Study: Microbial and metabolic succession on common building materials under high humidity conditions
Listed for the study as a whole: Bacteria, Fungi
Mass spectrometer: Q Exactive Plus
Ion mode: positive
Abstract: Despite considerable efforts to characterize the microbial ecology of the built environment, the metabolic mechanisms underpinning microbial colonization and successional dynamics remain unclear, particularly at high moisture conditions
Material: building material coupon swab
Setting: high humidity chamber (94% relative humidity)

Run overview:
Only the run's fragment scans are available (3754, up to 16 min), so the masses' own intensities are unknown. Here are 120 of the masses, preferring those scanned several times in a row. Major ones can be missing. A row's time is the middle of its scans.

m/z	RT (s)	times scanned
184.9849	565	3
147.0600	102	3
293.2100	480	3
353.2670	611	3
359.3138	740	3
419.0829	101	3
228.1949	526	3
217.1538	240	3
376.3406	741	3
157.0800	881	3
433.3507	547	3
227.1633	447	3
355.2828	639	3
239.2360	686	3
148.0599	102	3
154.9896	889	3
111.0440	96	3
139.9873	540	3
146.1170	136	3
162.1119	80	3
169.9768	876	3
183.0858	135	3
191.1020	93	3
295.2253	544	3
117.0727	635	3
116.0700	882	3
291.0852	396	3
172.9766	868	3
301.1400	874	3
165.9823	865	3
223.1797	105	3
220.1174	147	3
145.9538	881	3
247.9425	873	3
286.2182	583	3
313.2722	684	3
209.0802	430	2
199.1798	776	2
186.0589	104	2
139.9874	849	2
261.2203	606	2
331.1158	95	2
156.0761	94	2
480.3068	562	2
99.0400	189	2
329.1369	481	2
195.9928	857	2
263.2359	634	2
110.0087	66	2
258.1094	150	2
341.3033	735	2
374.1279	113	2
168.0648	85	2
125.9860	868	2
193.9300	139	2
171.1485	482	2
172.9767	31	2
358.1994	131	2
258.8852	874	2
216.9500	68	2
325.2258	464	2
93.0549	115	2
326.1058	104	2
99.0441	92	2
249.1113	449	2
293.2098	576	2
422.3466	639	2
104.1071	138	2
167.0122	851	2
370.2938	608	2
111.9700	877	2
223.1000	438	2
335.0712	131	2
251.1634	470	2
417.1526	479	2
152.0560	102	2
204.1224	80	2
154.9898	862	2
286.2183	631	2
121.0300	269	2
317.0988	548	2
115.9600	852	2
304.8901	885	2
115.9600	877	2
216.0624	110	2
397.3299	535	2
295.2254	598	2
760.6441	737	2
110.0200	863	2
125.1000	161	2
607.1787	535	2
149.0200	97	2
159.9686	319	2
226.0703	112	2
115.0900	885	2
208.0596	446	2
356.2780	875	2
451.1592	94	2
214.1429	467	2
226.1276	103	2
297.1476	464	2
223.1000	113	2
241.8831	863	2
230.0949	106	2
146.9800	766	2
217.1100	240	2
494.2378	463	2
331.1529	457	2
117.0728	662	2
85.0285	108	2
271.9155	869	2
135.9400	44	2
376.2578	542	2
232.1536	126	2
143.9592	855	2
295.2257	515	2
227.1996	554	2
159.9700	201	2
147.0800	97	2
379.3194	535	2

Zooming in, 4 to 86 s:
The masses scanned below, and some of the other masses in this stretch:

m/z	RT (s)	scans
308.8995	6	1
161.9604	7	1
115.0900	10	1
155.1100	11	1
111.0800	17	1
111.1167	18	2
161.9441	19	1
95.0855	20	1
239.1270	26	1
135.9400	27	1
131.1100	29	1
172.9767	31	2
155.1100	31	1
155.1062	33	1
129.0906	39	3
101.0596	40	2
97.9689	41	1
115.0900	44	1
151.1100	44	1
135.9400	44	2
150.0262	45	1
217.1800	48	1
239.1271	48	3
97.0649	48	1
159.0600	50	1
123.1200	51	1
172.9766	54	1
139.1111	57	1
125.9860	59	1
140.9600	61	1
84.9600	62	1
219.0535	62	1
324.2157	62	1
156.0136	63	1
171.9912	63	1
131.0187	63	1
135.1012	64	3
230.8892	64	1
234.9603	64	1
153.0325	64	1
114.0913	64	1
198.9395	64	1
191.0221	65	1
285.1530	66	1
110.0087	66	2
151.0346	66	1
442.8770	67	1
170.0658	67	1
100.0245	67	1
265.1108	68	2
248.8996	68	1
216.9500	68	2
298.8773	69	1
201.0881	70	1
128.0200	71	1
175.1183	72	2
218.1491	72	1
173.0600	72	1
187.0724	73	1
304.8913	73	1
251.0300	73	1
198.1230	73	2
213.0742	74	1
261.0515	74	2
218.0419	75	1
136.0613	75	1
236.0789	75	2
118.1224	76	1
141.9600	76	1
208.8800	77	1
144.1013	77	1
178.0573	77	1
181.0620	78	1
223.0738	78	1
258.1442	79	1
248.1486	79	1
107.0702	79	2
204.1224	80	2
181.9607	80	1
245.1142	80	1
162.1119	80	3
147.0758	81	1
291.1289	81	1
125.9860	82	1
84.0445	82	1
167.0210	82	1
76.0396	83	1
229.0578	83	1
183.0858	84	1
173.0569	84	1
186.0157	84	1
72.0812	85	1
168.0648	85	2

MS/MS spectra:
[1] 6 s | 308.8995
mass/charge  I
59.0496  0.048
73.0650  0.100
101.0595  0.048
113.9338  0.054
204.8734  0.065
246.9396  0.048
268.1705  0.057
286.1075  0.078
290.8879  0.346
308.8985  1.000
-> Fragments with one fitting formula: 73.0650 C4H9O+, 59.0496 C3H7O+.

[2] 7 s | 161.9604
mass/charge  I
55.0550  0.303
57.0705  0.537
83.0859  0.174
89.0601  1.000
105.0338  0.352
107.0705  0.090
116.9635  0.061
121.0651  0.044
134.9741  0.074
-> No confident match or formula.

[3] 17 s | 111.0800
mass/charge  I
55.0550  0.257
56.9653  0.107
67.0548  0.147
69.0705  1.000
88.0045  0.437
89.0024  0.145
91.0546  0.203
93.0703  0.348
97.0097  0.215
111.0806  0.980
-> The ion is C7H11O+.
Peak formulas, by exact mass:
- 111.0806 C7H11O+ (precursor)
- 93.0703 C7H9+ (loss of H2O)
- 69.0705 C5H9+ (loss of C2H2O)
- 67.0548 C5H7+ (loss of C2H4O)
- 55.0550 C4H7+ (loss of C3H4O)

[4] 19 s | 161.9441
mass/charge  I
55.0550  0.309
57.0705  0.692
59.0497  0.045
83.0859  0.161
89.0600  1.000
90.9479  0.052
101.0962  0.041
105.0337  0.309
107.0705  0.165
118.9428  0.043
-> No confident match or formula.

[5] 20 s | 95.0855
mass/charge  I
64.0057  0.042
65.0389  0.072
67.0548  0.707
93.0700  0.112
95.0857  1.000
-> The ion is C7H11+.
Peak formulas, by exact mass:
- 95.0857 C7H11+ (precursor)
- 67.0548 C5H7+ (loss of C2H4)
- 65.0389 C5H5+ (loss of C2H6)

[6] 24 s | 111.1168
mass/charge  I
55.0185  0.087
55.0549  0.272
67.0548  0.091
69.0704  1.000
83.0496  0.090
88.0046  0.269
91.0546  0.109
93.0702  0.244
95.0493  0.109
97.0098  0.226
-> The ion is C8H15+.
Peak formulas, by exact mass:
- 69.0704 C5H9+ (loss of C3H6)
- 67.0548 C5H7+ (loss of C3H8)
- 55.0549 C4H7+ (loss of C4H8)

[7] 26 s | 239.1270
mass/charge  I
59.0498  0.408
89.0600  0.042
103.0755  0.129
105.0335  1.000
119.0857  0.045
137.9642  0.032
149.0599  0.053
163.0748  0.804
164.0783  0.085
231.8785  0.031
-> Ion C13H19O4+, likely [M+H]+ of C13H18O4; structure open.
Ranked candidates for C13H18O4 [M+H]+:
- 2-[2-(2-methoxyethoxy)ethoxy]-1-phenylethanone, COCCOCCOCC(=O)c1ccccc1, p=0.14
- 1-(2-hydroxypropoxy)propan-2-yl benzoate, CC(O)COCC(C)OC(=O)c1ccccc1, p=0.09
- something else, p=0.77
Peak formulas, by exact mass:
- 163.0748 C10H11O2+ (loss of C3H8O2)
- 149.0599 C9H9O2+ (loss of C4H10O2)
- 119.0857 C9H11+ (loss of C4H8O4)
- 105.0335 C7H5O+ (loss of C6H14O3)
- 103.0755 C5H11O2+ (loss of C8H8O2)
- 89.0600 C4H9O2+ (loss of C9H10O2)
- 59.0498 C3H7O+ (loss of C10H12O3)

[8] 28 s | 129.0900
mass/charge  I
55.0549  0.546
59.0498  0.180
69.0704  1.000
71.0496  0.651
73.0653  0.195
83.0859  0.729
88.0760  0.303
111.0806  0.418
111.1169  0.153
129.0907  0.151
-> Ion C7H13O2+, likely [M+H]+ of C7H12O2; structure open.
Peak formulas, by exact mass:
- 129.0907 C7H13O2+ (precursor)
- 111.0806 C7H11O+ (loss of H2O)
- 83.0859 C6H11+ (loss of CH2O2)
- 73.0653 C4H9O+ (loss of C3H4O)
- 71.0496 C4H7O+ (loss of C3H6O)
- 69.0704 C5H9+ (loss of C2H4O2)
- 59.0498 C3H7O+ (loss of C4H6O)
- 55.0549 C4H7+ (loss of C3H6O2)

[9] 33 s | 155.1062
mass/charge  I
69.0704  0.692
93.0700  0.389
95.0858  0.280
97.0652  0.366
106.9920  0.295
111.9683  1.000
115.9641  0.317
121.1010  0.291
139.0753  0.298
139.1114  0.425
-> Ion C9H15O2+, likely [M+H]+ of C9H14O2; structure open.
Peak formulas, by exact mass:
- 139.0753 C8H11O2+ (loss of CH4)
- 97.0652 C6H9O+ (loss of C3H6O)
- 95.0858 C7H11+ (loss of C2H4O2)
- 93.0700 C7H9+ (loss of C2H6O2)
- 69.0704 C5H9+ (loss of C4H6O2)

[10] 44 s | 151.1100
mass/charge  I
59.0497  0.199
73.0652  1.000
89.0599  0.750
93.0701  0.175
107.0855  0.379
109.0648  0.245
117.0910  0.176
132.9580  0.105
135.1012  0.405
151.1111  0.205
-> The ion is C10H15O+.
Peak formulas, by exact mass:
- 151.1111 C10H15O+ (precursor)
- 109.0648 C7H9O+ (loss of C3H6)
- 107.0855 C8H11+ (loss of C2H4O)
- 93.0701 C7H9+ (loss of C3H6O)
- 73.0652 C4H9O+ (loss of C6H6)
- 59.0497 C3H7O+ (loss of C7H8)

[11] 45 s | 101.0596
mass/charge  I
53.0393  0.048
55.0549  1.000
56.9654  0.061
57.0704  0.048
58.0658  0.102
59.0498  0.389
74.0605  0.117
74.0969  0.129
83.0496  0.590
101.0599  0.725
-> The ion is C5H9O2+. Possibly formed in the source.
Peak formulas, by exact mass:
- 101.0599 C5H9O2+ (precursor)
- 83.0496 C5H7O+ (loss of H2O)
- 59.0498 C3H7O+ (loss of C2H2O)
- 57.0704 C4H9+ (loss of CO2)
- 55.0549 C4H7+ (loss of CH2O2)
- 53.0393 C4H5+ (loss of CH4O2)

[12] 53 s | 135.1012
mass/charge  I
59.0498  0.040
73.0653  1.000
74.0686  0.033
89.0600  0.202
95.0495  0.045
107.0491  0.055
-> The ion is C6H15O3+. Likely class: Organooxygen compounds.
Peak formulas, by exact mass:
- 89.0600 C4H9O2+ (loss of C2H6O)
- 73.0653 C4H9O+ (loss of C2H6O2)

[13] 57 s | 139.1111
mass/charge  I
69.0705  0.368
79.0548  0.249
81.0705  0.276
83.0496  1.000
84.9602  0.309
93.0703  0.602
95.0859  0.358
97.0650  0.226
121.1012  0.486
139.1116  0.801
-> The ion is C9H15O+.
Ranked candidates for C9H14O [M+H]+:
- Trans,cis-2,6-Nonadienal, CCC=CCCC=CC=O, p=0.08
- 7-methyloct-6-en-1-yn-3-ol, C#CC(O)CCC=C(C)C, p=0.05
- CC(C)C1C=CC(=O)CC1, p=0.05
- something else, p=0.82
Peak formulas, by exact mass:
- 139.1116 C9H15O+ (precursor)
- 121.1012 C9H13+ (loss of H2O)
- 97.0650 C6H9O+ (loss of C3H6)
- 95.0859 C7H11+ (loss of C2H4O)
- 93.0703 C7H9+ (loss of C2H6O)
- 83.0496 C5H7O+ (loss of C4H8)
- 81.0705 C6H9+ (loss of C3H6O)
- 79.0548 C6H7+ (loss of C3H8O)
- 69.0705 C5H9+ (loss of C4H6O)

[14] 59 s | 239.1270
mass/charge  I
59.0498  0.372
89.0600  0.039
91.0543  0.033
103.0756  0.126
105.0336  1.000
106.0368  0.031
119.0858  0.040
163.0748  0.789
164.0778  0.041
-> Ion C13H19O4+, likely [M+H]+ of C13H18O4; structure open.
Ranked candidates for C13H18O4 [M+H]+:
- 2-[2-(2-methoxyethoxy)ethoxy]-1-phenylethanone, COCCOCCOCC(=O)c1ccccc1, p=0.14
- 1-(2-hydroxypropoxy)propan-2-yl benzoate, CC(O)COCC(C)OC(=O)c1ccccc1, p=0.09
- something else, p=0.77
Peak formulas, by exact mass:
- 163.0748 C10H11O2+ (loss of C3H8O2)
- 119.0858 C9H11+ (loss of C4H8O4)
- 105.0336 C7H5O+ (loss of C6H14O3)
- 103.0756 C5H11O2+ (loss of C8H8O2)
- 59.0498 C3H7O+ (loss of C10H12O3)

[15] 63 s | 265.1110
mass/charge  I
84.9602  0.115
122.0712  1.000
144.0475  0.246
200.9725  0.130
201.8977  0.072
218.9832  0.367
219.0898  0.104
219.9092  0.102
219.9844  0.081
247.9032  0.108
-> The ion is C12H17N4OS+.
Peak formulas, by exact mass:
- 144.0475 C6H10NOS+ (loss of C6H7N3)
- 122.0712 C6H8N3+ (loss of C6H9NOS)

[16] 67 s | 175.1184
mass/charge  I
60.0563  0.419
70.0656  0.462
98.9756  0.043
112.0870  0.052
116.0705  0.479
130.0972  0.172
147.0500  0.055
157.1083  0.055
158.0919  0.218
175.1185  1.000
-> [M+H]+ of Arginine (C6H14N4O2); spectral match. N=C(N)NCCCC(N)C(=O)O. Belongs to Carboxylic acids and derivatives.
Peak formulas, by exact mass:
- 175.1185 C6H15N4O2+ (precursor)
- 158.0919 C6H12N3O2+ (loss of NH3)
- 157.1083 C6H13N4O+ (loss of H2O)
- 130.0972 C5H12N3O+ (loss of CH3NO)
- 116.0705 C5H10NO2+ (loss of CH5N3)
- 112.0870 C5H10N3+ (loss of CH5NO2)
- 70.0656 C4H8N+ (loss of C2H7N3O2)

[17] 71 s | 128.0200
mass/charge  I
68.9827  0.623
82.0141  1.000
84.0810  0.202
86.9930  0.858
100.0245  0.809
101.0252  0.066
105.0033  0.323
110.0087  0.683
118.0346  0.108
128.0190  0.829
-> Reads as magnesium adduct ion (MgC3H6NO3+).

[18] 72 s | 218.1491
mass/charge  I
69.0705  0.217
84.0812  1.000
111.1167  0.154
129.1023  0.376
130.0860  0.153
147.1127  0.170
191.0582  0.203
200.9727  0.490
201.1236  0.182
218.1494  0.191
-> The ion is C9H20N3O3+. Likely class: Carboxylic acids and derivatives.
Peak formulas, by exact mass:
- 218.1494 C9H20N3O3+ (precursor)
- 201.1236 C9H17N2O3+ (loss of NH3)
- 147.1127 C6H15N2O2+ (loss of C3H5NO)
- 130.0860 C6H12NO2+ (loss of C3H8N2O)
- 129.1023 C6H13N2O+ (loss of C3H7NO2)
- 111.1167 C8H15+ (loss of CH5N3O3)
- 84.0812 C5H10N+ (loss of C4H10N2O3)
- 69.0705 C5H9+ (loss of C4H11N3O3)

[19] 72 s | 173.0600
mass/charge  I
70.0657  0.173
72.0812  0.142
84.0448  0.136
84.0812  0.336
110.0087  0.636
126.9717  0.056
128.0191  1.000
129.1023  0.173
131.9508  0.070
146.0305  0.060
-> Fragments with one fitting formula: 84.0812 C5H10N+, 70.0657 C4H8N+.

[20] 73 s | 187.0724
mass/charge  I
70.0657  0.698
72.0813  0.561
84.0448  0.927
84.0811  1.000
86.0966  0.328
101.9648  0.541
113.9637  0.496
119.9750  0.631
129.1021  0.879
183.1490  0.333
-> Fragments with one fitting formula: 84.0811 C5H10N+, 84.0448 C4H6NO+, 72.0813 C4H10N+, 70.0657 C4H8N+.

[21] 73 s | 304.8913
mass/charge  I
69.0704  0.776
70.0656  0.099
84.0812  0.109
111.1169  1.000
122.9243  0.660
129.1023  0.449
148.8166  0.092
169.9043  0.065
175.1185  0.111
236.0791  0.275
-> Reads as inorganic or metal-containing ion. This scan alone may not settle the call.

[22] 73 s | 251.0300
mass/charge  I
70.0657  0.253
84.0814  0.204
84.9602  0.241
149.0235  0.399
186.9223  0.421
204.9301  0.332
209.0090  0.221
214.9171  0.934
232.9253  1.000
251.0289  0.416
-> Reads as inorganic or metal-containing ion.

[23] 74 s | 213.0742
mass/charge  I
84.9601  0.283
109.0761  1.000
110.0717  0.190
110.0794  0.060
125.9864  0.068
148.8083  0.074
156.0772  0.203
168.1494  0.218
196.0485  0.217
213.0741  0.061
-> Elutes with scan 16, and together they fit one molecule, C6H14N4O2, as [M+H]+ there and [M+K]+ here. Likely Arginine, NC(N)=NCCCC(N)C(=O)O (C6H14N4O2, [M+K]+). This ion alone may not settle the call.
Peak formulas, by exact mass:
- 213.0741 C6H14KN4O2+ (precursor)
- 196.0485 C6H11KN3O2+ (loss of NH3)
- 156.0772 C6H10N3O2+
- 110.0717 C5H8N3+
- 109.0761 C6H9N2+

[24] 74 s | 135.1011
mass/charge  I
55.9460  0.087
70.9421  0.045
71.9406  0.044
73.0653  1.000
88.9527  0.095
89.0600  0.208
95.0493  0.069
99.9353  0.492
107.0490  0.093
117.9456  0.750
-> Likely 2-(2-Ethoxyethoxy)ethanol, CCOCCOCCO (C6H14O3, [M+H]+).

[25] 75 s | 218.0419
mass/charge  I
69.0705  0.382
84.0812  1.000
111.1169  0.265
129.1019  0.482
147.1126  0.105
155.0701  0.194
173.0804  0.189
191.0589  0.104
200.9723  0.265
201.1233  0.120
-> Ion formula probably C6H13KNO5+. This ion alone may not settle the call.

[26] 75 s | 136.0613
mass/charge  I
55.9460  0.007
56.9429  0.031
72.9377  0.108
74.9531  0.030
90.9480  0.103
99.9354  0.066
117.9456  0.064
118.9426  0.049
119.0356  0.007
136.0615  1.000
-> Reads as inorganic or metal-containing ion.

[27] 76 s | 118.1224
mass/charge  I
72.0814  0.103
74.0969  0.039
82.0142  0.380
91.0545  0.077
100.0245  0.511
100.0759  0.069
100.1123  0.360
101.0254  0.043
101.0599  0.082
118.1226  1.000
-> The ion is C6H16NO+.

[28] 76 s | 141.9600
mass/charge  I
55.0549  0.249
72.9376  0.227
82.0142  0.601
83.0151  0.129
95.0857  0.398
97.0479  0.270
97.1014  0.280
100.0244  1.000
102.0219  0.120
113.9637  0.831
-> No annotation.

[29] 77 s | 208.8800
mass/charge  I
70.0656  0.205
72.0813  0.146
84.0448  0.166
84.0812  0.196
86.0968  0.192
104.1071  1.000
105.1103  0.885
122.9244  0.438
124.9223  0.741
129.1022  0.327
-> Reads as inorganic or metal-containing ion. This scan alone may not settle the call.

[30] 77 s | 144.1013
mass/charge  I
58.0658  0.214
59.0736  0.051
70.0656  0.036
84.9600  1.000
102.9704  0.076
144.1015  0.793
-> Ion formula probably C7H14NO2+.

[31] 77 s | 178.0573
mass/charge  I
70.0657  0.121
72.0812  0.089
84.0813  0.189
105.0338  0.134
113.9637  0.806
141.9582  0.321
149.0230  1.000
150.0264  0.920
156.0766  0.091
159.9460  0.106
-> Mass differences fit C2H4 to 150.0264. Fragments with one fitting formula: 70.0657 C4H8N+.

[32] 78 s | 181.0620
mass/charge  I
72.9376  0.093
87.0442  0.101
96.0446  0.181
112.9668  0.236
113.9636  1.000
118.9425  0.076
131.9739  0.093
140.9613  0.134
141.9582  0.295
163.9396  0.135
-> Ion formula probably C8H14KO2+. This ion alone may not settle the call. Some main peaks are unassigned, so the spectrum may be mixed.

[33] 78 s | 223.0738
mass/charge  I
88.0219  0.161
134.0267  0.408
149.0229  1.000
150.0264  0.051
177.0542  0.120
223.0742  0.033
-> The ion is C7H15N2O4S+. This scan alone may not settle the call. Some main peaks are unassigned, so the spectrum may be mixed.

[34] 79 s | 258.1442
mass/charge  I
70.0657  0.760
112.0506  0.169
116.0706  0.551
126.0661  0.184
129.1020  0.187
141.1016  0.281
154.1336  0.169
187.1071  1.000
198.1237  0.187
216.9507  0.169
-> Ion C11H20N3O4+, likely [M+H]+ of C11H19N3O4; structure open.
Ranked candidates for C11H19N3O4 [M+H]+:
- Ala-Pro-Ala, CC(N)C(=O)N1CCCC1C(=O)NC(C)C(=O)O, p=0.05
- Ala-Ala-Pro, CC(N)C(=O)NC(C)C(=O)N1CCCC1C(=O)O, p=0.05
- something else, p=0.90
Peak formulas, by exact mass:
- 198.1237 C9H16N3O2+ (loss of C2H4O2)
- 187.1071 C8H15N2O3+ (loss of C3H5NO)
- 154.1336 C8H16N3+ (loss of C3H4O4)
- 141.1016 C7H13N2O+ (loss of C4H7NO3)
- 129.1020 C6H13N2O+ (loss of C5H7NO3)
- 126.0661 C5H8N3O+ (loss of C6H12O3)
- 116.0706 C5H10NO2+ (loss of C6H10N2O2)
- 112.0506 C4H6N3O+ (loss of C7H14O3)
- 70.0657 C4H8N+ (loss of C7H12N2O4)

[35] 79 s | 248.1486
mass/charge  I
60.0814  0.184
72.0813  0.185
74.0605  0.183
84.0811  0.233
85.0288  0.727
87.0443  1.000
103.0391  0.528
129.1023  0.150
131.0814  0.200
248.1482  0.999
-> Lipid: CAR 4:0;O (C11H21NO5, [M+H]+).
Peak formulas, by exact mass:
- 248.1482 C11H22NO5+ (precursor)
- 103.0391 C4H7O3+ (loss of C7H15NO2)
- 87.0443 C4H7O2+ (loss of C7H15NO3)
- 85.0288 C4H5O2+ (loss of C7H17NO3)
- 84.0811 C5H10N+ (loss of C6H12O5)
- 74.0605 C3H8NO+ (loss of C8H14O4)
- 72.0813 C4H10N+ (loss of C7H12O5)
- 60.0814 C3H10N+ (loss of C8H12O5)

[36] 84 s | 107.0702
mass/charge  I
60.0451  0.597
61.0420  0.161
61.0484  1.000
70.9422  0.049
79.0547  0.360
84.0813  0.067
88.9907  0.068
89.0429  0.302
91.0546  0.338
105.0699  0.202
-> The ion is C4H11O3+. This scan alone may not settle the call. Some main peaks are unassigned, so the spectrum may be mixed.

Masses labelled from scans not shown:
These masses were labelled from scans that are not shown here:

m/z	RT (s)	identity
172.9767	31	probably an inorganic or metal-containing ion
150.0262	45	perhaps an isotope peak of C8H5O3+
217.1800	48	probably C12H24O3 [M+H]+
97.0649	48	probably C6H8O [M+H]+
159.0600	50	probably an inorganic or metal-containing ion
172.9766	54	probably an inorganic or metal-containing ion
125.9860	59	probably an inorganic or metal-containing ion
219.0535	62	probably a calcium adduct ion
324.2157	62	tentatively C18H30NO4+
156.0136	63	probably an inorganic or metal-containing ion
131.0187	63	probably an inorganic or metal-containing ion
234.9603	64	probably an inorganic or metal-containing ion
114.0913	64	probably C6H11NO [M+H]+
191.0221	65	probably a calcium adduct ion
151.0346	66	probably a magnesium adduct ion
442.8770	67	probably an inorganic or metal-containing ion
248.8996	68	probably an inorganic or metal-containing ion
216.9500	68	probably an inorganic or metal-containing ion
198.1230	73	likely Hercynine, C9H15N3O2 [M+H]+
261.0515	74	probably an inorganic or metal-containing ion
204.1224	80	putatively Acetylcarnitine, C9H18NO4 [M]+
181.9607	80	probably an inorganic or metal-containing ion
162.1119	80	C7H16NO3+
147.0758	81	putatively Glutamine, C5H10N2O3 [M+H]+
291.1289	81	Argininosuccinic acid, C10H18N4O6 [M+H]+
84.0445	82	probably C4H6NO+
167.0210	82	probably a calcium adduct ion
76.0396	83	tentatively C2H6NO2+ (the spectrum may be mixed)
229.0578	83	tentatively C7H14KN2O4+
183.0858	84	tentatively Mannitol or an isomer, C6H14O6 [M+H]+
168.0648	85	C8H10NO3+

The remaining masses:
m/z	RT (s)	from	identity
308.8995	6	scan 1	unassigned
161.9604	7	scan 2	unassigned
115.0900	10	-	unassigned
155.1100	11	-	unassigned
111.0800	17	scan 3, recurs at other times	C7H11O+ (perhaps background, or a peak's tail)
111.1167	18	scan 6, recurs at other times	C8H15+ (perhaps background, or a peak's tail)
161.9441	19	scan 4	unassigned
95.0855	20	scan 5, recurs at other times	C7H11+ (perhaps background, or a peak's tail)
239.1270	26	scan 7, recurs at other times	probably C13H18O4 [M+H]+ (perhaps background, or a peak's tail)
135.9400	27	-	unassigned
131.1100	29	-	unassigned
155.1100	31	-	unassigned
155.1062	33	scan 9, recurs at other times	probably C9H14O2 [M+H]+ (perhaps background, or a peak's tail)
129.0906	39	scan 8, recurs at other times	probably C7H12O2 [M+H]+ (perhaps background, or a peak's tail)
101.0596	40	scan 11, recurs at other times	C5H9O2+ (perhaps background, or a peak's tail)
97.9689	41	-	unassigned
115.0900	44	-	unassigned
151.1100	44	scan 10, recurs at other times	C10H15O+ (perhaps background, or a peak's tail)
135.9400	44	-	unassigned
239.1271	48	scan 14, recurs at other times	probably C13H18O4 [M+H]+ (perhaps background, or a peak's tail)
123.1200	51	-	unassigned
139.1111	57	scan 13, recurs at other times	C9H15O+ (perhaps background, or a peak's tail)
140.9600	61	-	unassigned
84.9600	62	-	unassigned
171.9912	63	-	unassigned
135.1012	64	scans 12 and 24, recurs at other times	likely 2-(2-Ethoxyethoxy)ethanol, C6H14O3 [M+H]+, usually a lab contaminant (perhaps background, or a peak's tail)
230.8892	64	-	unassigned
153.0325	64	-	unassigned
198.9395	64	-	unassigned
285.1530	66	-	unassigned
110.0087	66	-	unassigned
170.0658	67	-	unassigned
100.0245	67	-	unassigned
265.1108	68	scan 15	C12H17N4OS+
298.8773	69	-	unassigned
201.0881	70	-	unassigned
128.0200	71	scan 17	probably a magnesium adduct ion
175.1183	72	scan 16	putatively Arginine, C6H14N4O2 [M+H]+
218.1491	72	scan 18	C9H20N3O3+
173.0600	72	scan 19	unassigned
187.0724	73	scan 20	unassigned
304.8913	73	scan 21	probably an inorganic or metal-containing ion
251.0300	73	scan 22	probably an inorganic or metal-containing ion
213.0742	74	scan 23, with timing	probably [M+K]+ of the molecule that gives 175.1183 (putatively Arginine)
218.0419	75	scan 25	tentatively C6H13KNO5+
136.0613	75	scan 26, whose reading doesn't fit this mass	unassigned
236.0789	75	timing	probably [M+K]+ of the molecule that gives 198.1230 (likely Hercynine)
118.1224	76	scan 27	probably C6H16NO+
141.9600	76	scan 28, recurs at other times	unassigned (perhaps background, or a peak's tail)
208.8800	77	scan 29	probably an inorganic or metal-containing ion
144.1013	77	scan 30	tentatively C7H14NO2+
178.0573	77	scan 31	unassigned
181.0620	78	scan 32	tentatively C8H14KO2+ (the spectrum may be mixed)
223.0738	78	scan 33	probably C7H15N2O4S+ (the spectrum may be mixed)
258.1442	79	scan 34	probably C11H19N3O4 [M+H]+
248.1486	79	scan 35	CAR 4:0;O, C11H21NO5 [M+H]+
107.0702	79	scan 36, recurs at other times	probably C4H11O3+ (the spectrum may be mixed) (perhaps background, or a peak's tail)
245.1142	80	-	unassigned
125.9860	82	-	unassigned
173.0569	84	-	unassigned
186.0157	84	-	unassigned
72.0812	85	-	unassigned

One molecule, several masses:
- At 72 s, 2 masses probably come from one molecule, putatively Arginine (C6H14N4O2): 175.1183 [M+H]+ and 213.0742 [M+K]+.
- At 73 s, 2 masses probably come from one molecule, likely Hercynine (C9H15N3O2): 198.1230 [M+H]+ and 236.0789 [M+K]+.